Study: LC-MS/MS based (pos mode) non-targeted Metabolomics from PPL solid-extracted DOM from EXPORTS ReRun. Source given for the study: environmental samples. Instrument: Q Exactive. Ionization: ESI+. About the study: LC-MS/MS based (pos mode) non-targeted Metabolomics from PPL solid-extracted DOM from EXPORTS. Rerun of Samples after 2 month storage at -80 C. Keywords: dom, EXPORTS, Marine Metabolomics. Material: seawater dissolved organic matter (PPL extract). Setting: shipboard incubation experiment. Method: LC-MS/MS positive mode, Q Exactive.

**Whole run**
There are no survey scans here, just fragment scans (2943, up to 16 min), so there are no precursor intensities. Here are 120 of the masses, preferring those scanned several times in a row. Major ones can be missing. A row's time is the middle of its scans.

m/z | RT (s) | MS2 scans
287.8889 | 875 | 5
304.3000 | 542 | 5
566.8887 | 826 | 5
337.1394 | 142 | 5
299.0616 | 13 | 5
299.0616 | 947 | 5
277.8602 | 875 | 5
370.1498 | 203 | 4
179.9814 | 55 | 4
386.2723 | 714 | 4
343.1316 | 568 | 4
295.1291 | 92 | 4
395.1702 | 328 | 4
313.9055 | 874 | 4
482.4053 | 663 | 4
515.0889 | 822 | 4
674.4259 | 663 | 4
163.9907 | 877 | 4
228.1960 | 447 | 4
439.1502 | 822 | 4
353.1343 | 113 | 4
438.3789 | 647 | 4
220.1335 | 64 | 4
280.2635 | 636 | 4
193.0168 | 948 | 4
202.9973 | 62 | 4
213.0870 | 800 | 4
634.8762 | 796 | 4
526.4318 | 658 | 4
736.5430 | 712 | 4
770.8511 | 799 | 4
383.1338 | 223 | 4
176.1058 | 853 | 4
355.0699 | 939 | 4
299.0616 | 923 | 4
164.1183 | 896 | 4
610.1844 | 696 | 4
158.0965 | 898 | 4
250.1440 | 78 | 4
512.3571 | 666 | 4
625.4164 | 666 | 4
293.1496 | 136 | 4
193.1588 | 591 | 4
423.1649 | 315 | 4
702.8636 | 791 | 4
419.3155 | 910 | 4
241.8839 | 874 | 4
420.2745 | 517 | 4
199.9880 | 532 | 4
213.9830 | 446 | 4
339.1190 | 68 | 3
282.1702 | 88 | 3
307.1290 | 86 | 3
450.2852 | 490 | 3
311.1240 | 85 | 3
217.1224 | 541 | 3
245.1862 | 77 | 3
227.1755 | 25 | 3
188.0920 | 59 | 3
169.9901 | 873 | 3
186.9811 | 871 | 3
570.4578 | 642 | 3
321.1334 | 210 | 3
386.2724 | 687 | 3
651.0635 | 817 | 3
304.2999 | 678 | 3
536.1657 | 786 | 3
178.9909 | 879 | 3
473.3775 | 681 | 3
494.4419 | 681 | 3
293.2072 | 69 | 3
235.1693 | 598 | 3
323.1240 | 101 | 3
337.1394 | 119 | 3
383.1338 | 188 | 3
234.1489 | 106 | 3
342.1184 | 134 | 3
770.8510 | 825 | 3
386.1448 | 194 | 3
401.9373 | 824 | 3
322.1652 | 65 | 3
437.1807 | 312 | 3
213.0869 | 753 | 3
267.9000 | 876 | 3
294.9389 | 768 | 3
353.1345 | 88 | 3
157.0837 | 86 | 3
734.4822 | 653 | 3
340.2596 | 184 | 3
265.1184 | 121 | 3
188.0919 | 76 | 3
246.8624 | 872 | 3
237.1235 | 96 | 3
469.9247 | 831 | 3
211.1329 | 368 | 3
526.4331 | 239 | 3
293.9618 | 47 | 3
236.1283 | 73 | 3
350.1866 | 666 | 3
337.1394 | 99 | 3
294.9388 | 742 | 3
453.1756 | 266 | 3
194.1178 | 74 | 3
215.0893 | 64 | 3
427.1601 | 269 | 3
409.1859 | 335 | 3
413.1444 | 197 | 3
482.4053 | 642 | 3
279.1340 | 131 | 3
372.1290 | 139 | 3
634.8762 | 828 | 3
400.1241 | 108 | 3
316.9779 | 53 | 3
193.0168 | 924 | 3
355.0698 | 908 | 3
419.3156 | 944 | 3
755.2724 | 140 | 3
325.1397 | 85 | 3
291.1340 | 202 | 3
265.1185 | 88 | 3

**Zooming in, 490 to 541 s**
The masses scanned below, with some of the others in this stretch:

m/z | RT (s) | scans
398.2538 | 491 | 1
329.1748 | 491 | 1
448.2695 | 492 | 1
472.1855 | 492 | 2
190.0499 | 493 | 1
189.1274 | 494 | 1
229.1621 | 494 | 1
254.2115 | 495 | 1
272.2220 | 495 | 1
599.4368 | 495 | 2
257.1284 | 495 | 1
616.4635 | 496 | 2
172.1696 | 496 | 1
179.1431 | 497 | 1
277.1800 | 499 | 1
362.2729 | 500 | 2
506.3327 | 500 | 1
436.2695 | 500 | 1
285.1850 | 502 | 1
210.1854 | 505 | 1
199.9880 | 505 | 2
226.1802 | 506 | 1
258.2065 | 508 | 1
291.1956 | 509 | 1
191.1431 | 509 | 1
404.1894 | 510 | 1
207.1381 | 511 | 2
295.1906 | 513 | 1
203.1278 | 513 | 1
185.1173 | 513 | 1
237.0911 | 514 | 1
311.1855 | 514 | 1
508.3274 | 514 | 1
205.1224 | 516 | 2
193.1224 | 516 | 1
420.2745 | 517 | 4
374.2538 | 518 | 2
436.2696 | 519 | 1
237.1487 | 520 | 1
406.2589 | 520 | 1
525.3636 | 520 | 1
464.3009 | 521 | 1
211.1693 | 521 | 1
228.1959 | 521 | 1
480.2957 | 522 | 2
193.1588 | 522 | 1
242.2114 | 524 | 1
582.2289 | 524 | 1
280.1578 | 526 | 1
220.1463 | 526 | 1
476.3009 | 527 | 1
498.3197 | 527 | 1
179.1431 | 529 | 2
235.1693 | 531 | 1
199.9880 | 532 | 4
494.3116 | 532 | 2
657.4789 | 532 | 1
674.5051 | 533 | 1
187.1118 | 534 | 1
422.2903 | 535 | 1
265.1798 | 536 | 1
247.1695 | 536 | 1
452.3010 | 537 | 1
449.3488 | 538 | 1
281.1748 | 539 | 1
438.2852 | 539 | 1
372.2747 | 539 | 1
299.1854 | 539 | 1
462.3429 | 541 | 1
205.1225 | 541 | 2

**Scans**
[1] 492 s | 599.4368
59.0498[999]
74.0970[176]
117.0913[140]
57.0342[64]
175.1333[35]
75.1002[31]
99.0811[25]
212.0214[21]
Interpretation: Likely PPG (10), CC(O)COC(C)COC(C)COC(C)COC(C)COC(C)COC(C)COC(C)COC(C)COC(C)CO or a close isomer (C30H62O11, [M+H]+).
Structure candidates for C30H62O11 [M+H]+, most likely first:
- PPG (10), CC(O)COC(C)COC(C)COC(C)COC(C)COC(C)COC(C)COC(C)COC(C)COC(C)CO: 0.45
- CC(O)COC(C)COC(C)COC(C)COC(C)COCC(C)OCC(C)OCC(C)OCC(C)OCC(C)O: 0.11
- not listed: 0.44
Assigned peaks:
- 57.0342: C3H5O+
- 59.0498: C3H7O+
- 117.0913: C6H13O2+

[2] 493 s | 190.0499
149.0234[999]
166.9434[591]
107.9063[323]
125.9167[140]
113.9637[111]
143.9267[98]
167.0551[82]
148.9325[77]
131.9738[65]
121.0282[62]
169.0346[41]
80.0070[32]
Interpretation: Tentative composition C10H8NO3+.

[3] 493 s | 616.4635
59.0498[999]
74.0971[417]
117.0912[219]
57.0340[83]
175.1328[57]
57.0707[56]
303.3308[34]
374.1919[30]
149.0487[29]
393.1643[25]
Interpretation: Elutes with scan 1, and the two masses fit one molecule, C30H62O11, as [M+H]+ there and [M+NH4]+ here. The ion is then C30H66NO11+.
Assigned peaks:
- 57.0340: C3H5O+
- 57.0707: C4H9+
- 59.0498: C3H7O+
- 117.0912: C6H13O2+
- 175.1328: C9H19O3+

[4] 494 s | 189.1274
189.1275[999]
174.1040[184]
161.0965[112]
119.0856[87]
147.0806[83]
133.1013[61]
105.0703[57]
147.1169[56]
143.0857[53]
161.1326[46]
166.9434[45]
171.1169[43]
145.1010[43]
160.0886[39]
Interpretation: Ion formula C13H17O+; adduct and structure open.
Assigned peaks:
- 105.0703: C8H9+
- 119.0856: C9H11+
- 133.1013: C10H13+
- 143.0857: C11H11+
- 145.1010: C11H13+
- 147.0806: C10H11O+
- 147.1169: C11H15+
- 160.0886: C11H12O+•
- 161.0965: C11H13O+
- 161.1326: C12H17+
- 171.1169: C13H15+
- 174.1040: C12H14O+•
- 189.1275: precursor

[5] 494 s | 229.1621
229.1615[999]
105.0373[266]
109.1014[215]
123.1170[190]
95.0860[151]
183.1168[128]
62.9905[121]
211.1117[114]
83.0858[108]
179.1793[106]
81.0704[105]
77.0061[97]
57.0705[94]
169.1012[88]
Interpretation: Tentative composition C13H25OS+.
Assigned peaks:
- 57.0705: C4H9+
- 62.9905: CH3OS+
- 77.0061: C2H5OS+
- 81.0704: C6H9+
- 83.0858: C6H11+
- 95.0860: C7H11+
- 105.0373: C4H9OS+
- 109.1014: C8H13+
- 123.1170: C9H15+
- 179.1793: C13H23+
- 229.1615: precursor

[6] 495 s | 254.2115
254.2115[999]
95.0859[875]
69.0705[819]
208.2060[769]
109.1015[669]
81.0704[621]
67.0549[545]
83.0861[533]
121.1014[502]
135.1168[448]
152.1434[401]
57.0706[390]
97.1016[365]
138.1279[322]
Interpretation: Ion formula C15H28NO2+; adduct and structure open.
Assigned peaks:
- 57.0706: C4H9+
- 67.0549: C5H7+
- 69.0705: C5H9+
- 81.0704: C6H9+
- 83.0861: C6H11+
- 95.0859: C7H11+
- 97.1016: C7H13+
- 109.1015: C8H13+
- 121.1014: C9H13+
- 135.1168: C10H15+
- 138.1279: C9H16N+
- 152.1434: C10H18N+
- 208.2060: C14H26N+
- 254.2115: precursor

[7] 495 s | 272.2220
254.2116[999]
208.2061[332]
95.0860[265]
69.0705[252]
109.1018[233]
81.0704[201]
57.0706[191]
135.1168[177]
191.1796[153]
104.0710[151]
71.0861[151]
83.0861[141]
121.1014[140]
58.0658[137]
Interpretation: Ion C15H30NO3+, likely [M+H]+ of C15H29NO3; structure open.
Structure candidates for C15H29NO3 [M+H]+, most likely first:
- 15-amino-15-oxopentadecanoic acid, NC(=O)CCCCCCCCCCCCCC(=O)O (in silico): 0.11
- N-Dodecanoyl-N-methylglycine, CCCCCCCCCCCC(=O)N(C)CC(=O)O: 0.06
- not listed: 0.83
Assigned peaks:
- 57.0706: C4H9+
- 58.0658: C3H8N+
- 69.0705: C5H9+
- 71.0861: C5H11+
- 81.0704: C6H9+
- 83.0861: C6H11+
- 95.0860: C7H11+
- 104.0710: C4H10NO2+
- 109.1018: C8H13+
- 121.1014: C9H13+
- 135.1168: C10H15+
- 191.1796: C14H23+
- 208.2061: C14H26N+
- 254.2116: C15H28NO2+

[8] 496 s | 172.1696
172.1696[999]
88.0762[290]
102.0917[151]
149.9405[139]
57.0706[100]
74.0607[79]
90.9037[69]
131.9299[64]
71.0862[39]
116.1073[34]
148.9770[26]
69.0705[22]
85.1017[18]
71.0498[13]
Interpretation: Ion C10H22NO+, likely [M+H]+ of C10H21NO; structure open.
Structure candidates for C10H21NO [M+H]+, most likely first:
- Decanamide, CCCCCCCCCC(N)=O: 0.49
- not listed: 0.51
Assigned peaks:
- 57.0706: C4H9+
- 69.0705: C5H9+
- 71.0498: C4H7O+
- 71.0862: C5H11+
- 74.0607: C3H8NO+
- 85.1017: C6H13+
- 88.0762: C4H10NO+
- 102.0917: C5H12NO+
- 116.1073: C6H14NO+
- 172.1696: precursor

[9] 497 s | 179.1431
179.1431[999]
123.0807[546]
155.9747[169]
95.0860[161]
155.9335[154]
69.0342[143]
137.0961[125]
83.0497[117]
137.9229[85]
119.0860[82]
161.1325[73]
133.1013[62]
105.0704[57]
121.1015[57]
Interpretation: Ion C12H19O+, likely [M+H]+ of C12H18O; structure open.
Assigned peaks:
- 69.0342: C4H5O+
- 83.0497: C5H7O+
- 95.0860: C7H11+
- 105.0704: C8H9+
- 119.0860: C9H11+
- 121.1015: C9H13+
- 123.0807: C8H11O+
- 133.1013: C10H13+
- 137.0961: C9H13O+
- 161.1325: C12H17+
- 179.1431: precursor

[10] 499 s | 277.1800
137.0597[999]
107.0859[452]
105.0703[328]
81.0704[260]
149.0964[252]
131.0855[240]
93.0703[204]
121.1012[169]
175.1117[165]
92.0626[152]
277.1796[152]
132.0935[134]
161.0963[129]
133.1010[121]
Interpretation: Ion formula C17H25O3+; adduct and structure open.
Assigned peaks:
- 81.0704: C6H9+
- 92.0626: C7H8+•
- 93.0703: C7H9+
- 105.0703: C8H9+
- 107.0859: C8H11+
- 121.1012: C9H13+
- 131.0855: C10H11+
- 132.0935: C10H12+•
- 133.1010: C10H13+
- 137.0597: C8H9O2+
- 149.0964: C10H13O+
- 161.0963: C11H13O+
- 175.1117: C12H15O+
- 277.1796: precursor

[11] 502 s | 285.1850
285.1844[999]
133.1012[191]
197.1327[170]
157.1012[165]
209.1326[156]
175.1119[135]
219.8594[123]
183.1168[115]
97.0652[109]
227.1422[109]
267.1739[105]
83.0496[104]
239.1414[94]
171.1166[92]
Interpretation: Ion formula C19H25O2+; adduct and structure open.
Structure candidates, most likely first:
- Androsta-4,6-diene-3,17-dione, CC12CCC3C(C=CC4=CC(=O)CCC43C)C1CCC2=O as [M+H]+: 0.25
- 6beta-hydroxyandrost-4-ene-3,17-dione, CC12CCC3C(CC(O)C4=CC(=O)CCC43C)C1CCC2=O as [M+H-H2O]+: 0.04
- CC12CCC3C4(C)CCC(=O)C=C4CCC3(O)C1CCC2=O as [M+H-H2O]+: 0.03
- not listed: 0.68
Assigned peaks:
- 83.0496: C5H7O+
- 97.0652: C6H9O+
- 133.1012: C10H13+
- 157.1012: C12H13+
- 171.1166: C13H15+
- 175.1119: C12H15O+
- 183.1168: C14H15+
- 197.1327: C15H17+
- 209.1326: C16H17+
- 285.1844: precursor

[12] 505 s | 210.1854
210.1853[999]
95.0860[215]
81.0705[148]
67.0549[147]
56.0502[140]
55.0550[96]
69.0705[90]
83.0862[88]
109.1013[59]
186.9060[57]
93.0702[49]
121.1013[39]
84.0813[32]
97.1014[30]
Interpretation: Ion formula C13H24NO+; adduct and structure open.
Structure candidates for C13H25NO2 [M+H-H2O]+, most likely first:
- 13-aminotridec-8-enoic acid, NCCCCC=CCCCCCCC(=O)O: 0.10
- not listed: 0.90
Assigned peaks:
- 55.0550: C4H7+
- 56.0502: C3H6N+
- 67.0549: C5H7+
- 69.0705: C5H9+
- 81.0705: C6H9+
- 83.0862: C6H11+
- 84.0813: C5H10N+
- 93.0702: C7H9+
- 95.0860: C7H11+
- 97.1014: C7H13+
- 109.1013: C8H13+
- 121.1013: C9H13+
- 210.1853: precursor

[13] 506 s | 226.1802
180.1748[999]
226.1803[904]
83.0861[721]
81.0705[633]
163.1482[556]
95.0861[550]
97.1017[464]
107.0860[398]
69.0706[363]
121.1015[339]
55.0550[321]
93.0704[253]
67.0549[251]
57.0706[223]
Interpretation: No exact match. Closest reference: FA 13:1;O2 ([M+H-H2O]+ 227.1642), shifted by -0.9840 (+HN -O). 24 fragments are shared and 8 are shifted. Ion formula C13H24NO2+. Most simply O replaced by NH (such as acid to amide), position undetermined. Treat the relationship as a lead only.
Assigned peaks:
- 55.0550: C4H7+
- 57.0706: C4H9+
- 67.0549: C5H7+
- 69.0706: C5H9+
- 81.0705: C6H9+
- 83.0861: C6H11+
- 93.0704: C7H9+
- 95.0861: C7H11+
- 97.1017: C7H13+
- 107.0860: C8H11+
- 121.1015: C9H13+
- 163.1482: C12H19+
- 180.1748: C12H22N+
- 226.1803: precursor

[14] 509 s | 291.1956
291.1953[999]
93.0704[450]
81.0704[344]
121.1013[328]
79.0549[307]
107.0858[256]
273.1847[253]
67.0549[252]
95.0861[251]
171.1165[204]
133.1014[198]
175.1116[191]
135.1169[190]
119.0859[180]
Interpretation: Ion formula C18H27O3+; adduct and structure open.
Assigned peaks:
- 67.0549: C5H7+
- 79.0549: C6H7+
- 81.0704: C6H9+
- 93.0704: C7H9+
- 95.0861: C7H11+
- 107.0858: C8H11+
- 119.0859: C9H11+
- 121.1013: C9H13+
- 133.1014: C10H13+
- 135.1169: C10H15+
- 171.1165: C13H15+
- 175.1116: C12H15O+
- 291.1953: precursor

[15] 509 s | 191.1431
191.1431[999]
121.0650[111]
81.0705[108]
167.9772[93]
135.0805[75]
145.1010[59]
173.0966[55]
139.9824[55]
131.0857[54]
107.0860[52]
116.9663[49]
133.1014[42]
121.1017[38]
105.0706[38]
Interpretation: Ion formula C13H19O+; adduct and structure open.
Assigned peaks:
- 81.0705: C6H9+
- 105.0706: C8H9+
- 107.0860: C8H11+
- 121.0650: C8H9O+
- 121.1017: C9H13+
- 131.0857: C10H11+
- 133.1014: C10H13+
- 135.0805: C9H11O+
- 145.1010: C11H13+
- 191.1431: precursor

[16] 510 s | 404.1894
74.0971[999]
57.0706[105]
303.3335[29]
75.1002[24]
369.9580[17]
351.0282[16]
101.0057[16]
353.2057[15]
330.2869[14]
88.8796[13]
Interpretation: Tentative formulas, best first: C22H30NO4S+ 0.62. Top candidate: [M+H]+ of C22H29NO4S. Under C22H30NO4S+: assigned ions: 74.0971 C4H12N+, 57.0706 C4H9+. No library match.

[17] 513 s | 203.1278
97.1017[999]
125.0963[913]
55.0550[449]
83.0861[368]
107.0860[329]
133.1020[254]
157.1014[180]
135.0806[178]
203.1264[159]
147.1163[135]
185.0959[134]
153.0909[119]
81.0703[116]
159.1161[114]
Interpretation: [M+H]+ of C10H18O4; best candidate, uncertain: COC(=O)CCCCCCCC(=O)O.
Structure candidates for C10H18O4 [M+H]+, most likely first:
- COC(=O)CCCCCCCC(=O)O: 0.62
- Sebacic acid, O=C(O)CCCCCCCCC(=O)O: 0.09
- not listed: 0.29
Assigned peaks:
- 55.0550: C4H7+
- 81.0703: C6H9+
- 83.0861: C6H11+
- 97.1017: C7H13+
- 107.0860: C8H11+
- 125.0963: C8H13O+
- 135.0806: C9H11O+
- 153.0909: C9H13O2+
- 203.1264: precursor

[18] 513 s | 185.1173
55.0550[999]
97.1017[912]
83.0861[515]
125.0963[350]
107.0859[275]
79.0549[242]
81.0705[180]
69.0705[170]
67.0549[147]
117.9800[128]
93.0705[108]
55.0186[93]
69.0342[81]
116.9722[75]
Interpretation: Elutes with scan 17, and the two masses fit one molecule, C10H18O4, as [M+H]+ there and [M+H-H2O]+ here. So this ion is probably C10H17O3+.
Structure candidates for C10H18O4 [M+H-H2O]+, most likely first:
- COC(=O)CCCCCCCC(=O)O: 0.11
- Sebacic acid, O=C(O)CCCCCCCCC(=O)O: 0.04
- not listed: 0.85
Assigned peaks:
- 55.0186: C3H3O+
- 55.0550: C4H7+
- 67.0549: C5H7+
- 69.0342: C4H5O+
- 69.0705: C5H9+
- 79.0549: C6H7+
- 81.0705: C6H9+
- 83.0861: C6H11+
- 93.0705: C7H9+
- 97.1017: C7H13+
- 107.0859: C8H11+
- 125.0963: C8H13O+

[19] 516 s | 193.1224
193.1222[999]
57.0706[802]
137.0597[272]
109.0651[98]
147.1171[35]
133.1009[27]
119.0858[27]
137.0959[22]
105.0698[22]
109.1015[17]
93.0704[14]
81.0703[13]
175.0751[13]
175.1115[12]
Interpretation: Ion C12H17O2+, likely [M+H]+ of C12H16O2; structure open.
Structure candidates for C12H16O2 [M+H]+, most likely first:
- 3-tert-butyl-4-methoxybenzaldehyde, COc1ccc(C=O)cc1C(C)(C)C: 0.10
- 5-tert-butyl-2-methoxybenzaldehyde, COc1ccc(C(C)(C)C)cc1C=O: 0.05
- not listed: 0.85
Assigned peaks:
- 57.0706: C4H9+
- 109.0651: C7H9O+
- 137.0597: C8H9O2+
- 147.1171: C11H15+
- 193.1222: precursor

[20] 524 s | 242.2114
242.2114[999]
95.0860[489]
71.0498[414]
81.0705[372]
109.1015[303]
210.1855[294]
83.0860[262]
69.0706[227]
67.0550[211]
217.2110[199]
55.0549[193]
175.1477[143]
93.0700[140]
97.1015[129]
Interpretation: Ion formula C14H28NO2+; adduct and structure open.
Assigned peaks:
- 55.0549: C4H7+
- 67.0550: C5H7+
- 69.0706: C5H9+
- 71.0498: C4H7O+
- 81.0705: C6H9+
- 83.0860: C6H11+
- 93.0700: C7H9+
- 95.0860: C7H11+
- 97.1015: C7H13+
- 109.1015: C8H13+
- 210.1855: C13H24NO+
- 242.2114: precursor

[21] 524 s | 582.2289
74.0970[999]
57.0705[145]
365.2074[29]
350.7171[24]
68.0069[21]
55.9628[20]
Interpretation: Low-mass fragments fit 74.0970 C4H12N+, 57.0705 C4H9+. No confident formula. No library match.

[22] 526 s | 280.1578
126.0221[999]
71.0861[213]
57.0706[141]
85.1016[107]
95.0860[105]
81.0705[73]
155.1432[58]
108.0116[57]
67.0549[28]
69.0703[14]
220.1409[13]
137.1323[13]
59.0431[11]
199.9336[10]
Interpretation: Ion C12H26NO4S+, likely [M+H]+ of C12H25NO4S; structure open.
Assigned peaks:
- 57.0706: C4H9+
- 71.0861: C5H11+
- 81.0705: C6H9+
- 85.1016: C6H13+
- 95.0860: C7H11+
- 108.0116: C2H6NO2S+
- 126.0221: C2H8NO3S+
- 155.1432: C10H19O+

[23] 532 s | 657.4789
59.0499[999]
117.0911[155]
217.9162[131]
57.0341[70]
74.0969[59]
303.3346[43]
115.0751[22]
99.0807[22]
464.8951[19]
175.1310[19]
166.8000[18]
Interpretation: [M+H]+ of C33H68O12: PPG (11), CC(O)COC(C)COC(C)COC(C)COC(C)COC(C)COC(C)COC(C)COC(C)COC(C)COC(C)CO.
Structure candidates for C33H68O12 [M+H]+, most likely first:
- PPG (11), CC(O)COC(C)COC(C)COC(C)COC(C)COC(C)COC(C)COC(C)COC(C)COC(C)COC(C)CO: 0.95
- not listed: 0.05
Assigned peaks:
- 57.0341: C3H5O+
- 59.0499: C3H7O+
- 117.0911: C6H13O2+

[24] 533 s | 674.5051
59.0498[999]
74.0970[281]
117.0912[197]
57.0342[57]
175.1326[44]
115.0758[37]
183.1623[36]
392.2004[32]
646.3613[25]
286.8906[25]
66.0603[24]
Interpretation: Comes out with scan 23, and together they fit one molecule, C33H68O12, as [M+H]+ there and [M+NH4]+ here. So this ion is probably C33H72NO12+.
Assigned peaks:
- 57.0342: C3H5O+
- 59.0498: C3H7O+
- 117.0912: C6H13O2+
- 175.1326: C9H19O3+

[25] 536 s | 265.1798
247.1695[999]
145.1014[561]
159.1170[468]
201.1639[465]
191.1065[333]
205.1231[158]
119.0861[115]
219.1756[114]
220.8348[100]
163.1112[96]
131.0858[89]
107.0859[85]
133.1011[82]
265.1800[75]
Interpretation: Level 3: related to the [M+H]+ ion of parthenolide, C=C1C(=O)OC2C1CCC(C)=CCCC1(C)OC21, with +CH4 (+16.0313 Da). (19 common, 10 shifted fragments) So [M+H]+ of C16H24O3. Treat the relationship as a lead only.
Assigned peaks:
- 107.0859: C8H11+
- 119.0861: C9H11+
- 131.0858: C10H11+
- 133.1011: C10H13+
- 145.1014: C11H13+
- 159.1170: C12H15+
- 191.1065: C12H15O2+
- 201.1639: C15H21+
- 205.1231: C13H17O2+
- 219.1756: C15H23O+
- 247.1695: C16H23O2+
- 265.1800: precursor

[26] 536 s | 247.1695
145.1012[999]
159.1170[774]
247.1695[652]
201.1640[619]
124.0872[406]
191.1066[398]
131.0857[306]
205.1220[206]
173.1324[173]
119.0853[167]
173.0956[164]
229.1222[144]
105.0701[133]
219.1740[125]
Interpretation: Appears at about the same time as scan 25, and together they fit one molecule, C16H24O3, as [M+H]+ there and [M+H-H2O]+ here. That would make the ion C16H23O2+.
Assigned peaks:
- 105.0701: C8H9+
- 119.0853: C9H11+
- 131.0857: C10H11+
- 145.1012: C11H13+
- 159.1170: C12H15+
- 173.1324: C13H17+
- 191.1066: C12H15O2+
- 201.1640: C15H21+
- 247.1695: precursor

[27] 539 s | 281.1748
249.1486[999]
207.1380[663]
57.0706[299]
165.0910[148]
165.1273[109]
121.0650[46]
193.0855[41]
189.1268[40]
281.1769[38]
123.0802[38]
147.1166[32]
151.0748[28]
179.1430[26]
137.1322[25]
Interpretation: Ion formula C16H25O4+; adduct and structure open.
Assigned peaks:
- 57.0706: C4H9+
- 121.0650: C8H9O+
- 165.0910: C10H13O2+
- 165.1273: C11H17O+
- 207.1380: C13H19O2+
- 249.1486: C15H21O3+
- 281.1769: precursor

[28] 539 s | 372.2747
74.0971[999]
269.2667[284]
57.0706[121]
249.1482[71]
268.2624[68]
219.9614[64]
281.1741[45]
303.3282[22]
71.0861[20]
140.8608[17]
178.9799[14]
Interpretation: Low-mass fragments fit 74.0971 C4H12N+. Tentative formulas, best first: C20H38NO5+ 0.32. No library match.

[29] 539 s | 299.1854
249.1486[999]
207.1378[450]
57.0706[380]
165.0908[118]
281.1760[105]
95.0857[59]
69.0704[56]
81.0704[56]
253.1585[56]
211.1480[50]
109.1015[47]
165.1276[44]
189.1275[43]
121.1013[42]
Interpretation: Ion C16H27O5+, likely [M+H]+ of C16H26O5; structure open.
Assigned peaks:
- 57.0706: C4H9+
- 69.0704: C5H9+
- 81.0704: C6H9+
- 95.0857: C7H11+
- 109.1015: C8H13+
- 121.1013: C9H13+
- 165.0908: C10H13O2+
- 165.1276: C11H17O+
- 189.1275: C13H17O+
- 207.1378: C13H19O2+
- 249.1486: C15H21O3+
- 281.1760: C16H25O4+

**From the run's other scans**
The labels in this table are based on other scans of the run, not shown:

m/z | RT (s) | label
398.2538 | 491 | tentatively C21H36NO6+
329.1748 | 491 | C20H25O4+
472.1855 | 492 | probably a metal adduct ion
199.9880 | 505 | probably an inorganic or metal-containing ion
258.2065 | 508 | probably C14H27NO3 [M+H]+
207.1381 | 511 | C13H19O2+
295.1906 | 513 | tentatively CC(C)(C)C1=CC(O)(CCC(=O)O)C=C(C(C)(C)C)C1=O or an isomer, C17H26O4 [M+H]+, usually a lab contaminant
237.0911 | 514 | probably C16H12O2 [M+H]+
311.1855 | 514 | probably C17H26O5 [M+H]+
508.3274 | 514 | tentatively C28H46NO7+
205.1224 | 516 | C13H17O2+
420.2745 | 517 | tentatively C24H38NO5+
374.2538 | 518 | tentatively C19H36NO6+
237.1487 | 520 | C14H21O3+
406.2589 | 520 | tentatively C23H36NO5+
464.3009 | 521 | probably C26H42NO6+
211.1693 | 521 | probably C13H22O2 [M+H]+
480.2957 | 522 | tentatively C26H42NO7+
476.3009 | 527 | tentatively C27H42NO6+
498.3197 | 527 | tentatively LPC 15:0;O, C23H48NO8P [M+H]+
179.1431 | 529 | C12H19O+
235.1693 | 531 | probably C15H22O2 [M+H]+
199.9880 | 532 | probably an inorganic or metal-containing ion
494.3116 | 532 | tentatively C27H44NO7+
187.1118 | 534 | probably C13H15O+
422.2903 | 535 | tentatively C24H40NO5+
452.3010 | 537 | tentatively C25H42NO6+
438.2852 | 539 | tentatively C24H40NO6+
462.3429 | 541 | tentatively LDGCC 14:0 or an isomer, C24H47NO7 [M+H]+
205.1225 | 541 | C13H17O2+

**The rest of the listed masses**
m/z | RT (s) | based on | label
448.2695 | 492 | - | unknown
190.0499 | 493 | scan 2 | tentatively C10H8NO3+
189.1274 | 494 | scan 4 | C13H17O+
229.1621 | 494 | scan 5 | tentatively C13H25OS+
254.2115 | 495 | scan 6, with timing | probably [M+H-H2O]+ of the molecule that gives 272.2220 (C15H29NO3)
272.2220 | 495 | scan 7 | probably C15H29NO3 [M+H]+
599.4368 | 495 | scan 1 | likely PPG (10) or an isomer, C30H62O11 [M+H]+, usually a lab contaminant
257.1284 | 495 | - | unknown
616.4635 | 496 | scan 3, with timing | probably [M+NH4]+ of the molecule that gives 599.4368 (likely PPG (10) or an isomer), usually a lab contaminant
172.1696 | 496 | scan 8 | probably C10H21NO [M+H]+
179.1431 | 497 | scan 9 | probably C12H18O [M+H]+
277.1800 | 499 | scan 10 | C17H25O3+
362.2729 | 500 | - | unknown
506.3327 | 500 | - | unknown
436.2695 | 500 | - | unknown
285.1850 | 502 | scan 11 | C19H25O2+
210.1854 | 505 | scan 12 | C13H24NO+
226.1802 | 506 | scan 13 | C13H24NO2+
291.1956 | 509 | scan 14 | C18H27O3+
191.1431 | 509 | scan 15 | C13H19O+
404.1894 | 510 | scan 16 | unknown
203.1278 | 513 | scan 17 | tentatively COC(=O)CCCCCCCC(=O)O, C10H18O4 [M+H]+
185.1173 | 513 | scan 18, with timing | probably [M+H-H2O]+ of the molecule that gives 203.1278 (tentatively COC(=O)CCCCCCCC(=O)O)
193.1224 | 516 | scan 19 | probably C12H16O2 [M+H]+
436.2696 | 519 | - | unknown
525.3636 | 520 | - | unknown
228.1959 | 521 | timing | probably [M+NH4]+ of the molecule that gives 211.1693 (C13H22O2)
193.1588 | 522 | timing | probably [M+H-H2O]+ of the molecule that gives 211.1693 (C13H22O2)
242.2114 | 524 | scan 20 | C14H28NO2+
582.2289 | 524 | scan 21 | unknown
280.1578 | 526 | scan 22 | probably C12H25NO4S [M+H]+
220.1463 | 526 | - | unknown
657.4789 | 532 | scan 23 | PPG (11), C33H68O12 [M+H]+, usually a lab contaminant
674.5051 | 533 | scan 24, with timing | probably [M+NH4]+ of the molecule that gives 657.4789 (PPG (11)), usually a lab contaminant
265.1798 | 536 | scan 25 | probably C16H24O3 [M+H]+
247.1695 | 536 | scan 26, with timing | probably [M+H-H2O]+ of the molecule that gives 265.1798 (C16H24O3)
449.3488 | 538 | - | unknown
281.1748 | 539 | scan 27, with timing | probably [M+H-H2O]+ of the molecule that gives 299.1854 (C16H26O5)
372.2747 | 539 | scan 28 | unknown
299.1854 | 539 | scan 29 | probably C16H26O5 [M+H]+

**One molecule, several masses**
- At 495 s, 2 masses probably come from one molecule, C15H29NO3: 272.2220 [M+H]+ and 254.2115 [M+H-H2O]+.
- At 495 s, 2 masses probably come from one molecule, likely PPG (10) or an isomer (C30H62O11), usually a lab contaminant: 599.4368 [M+H]+ and 616.4635 [M+NH4]+.
- At 513 s, 2 masses probably come from one molecule, tentatively COC(=O)CCCCCCCC(=O)O (C10H18O4): 203.1278 [M+H]+ and 185.1173 [M+H-H2O]+.
- At 521 s, 3 masses probably come from one molecule, C13H22O2: 211.1693 [M+H]+, 228.1959 [M+NH4]+ and 193.1588 [M+H-H2O]+.
- At 532 s, 2 masses probably come from one molecule, PPG (11) (C33H68O12), usually a lab contaminant: 657.4789 [M+H]+ and 674.5051 [M+NH4]+.
- At 536 s, 2 masses probably come from one molecule, C16H24O3: 265.1798 [M+H]+ and 247.1695 [M+H-H2O]+.
- At 539 s, 2 masses probably come from one molecule, C16H26O5: 299.1854 [M+H]+ and 281.1748 [M+H-H2O]+.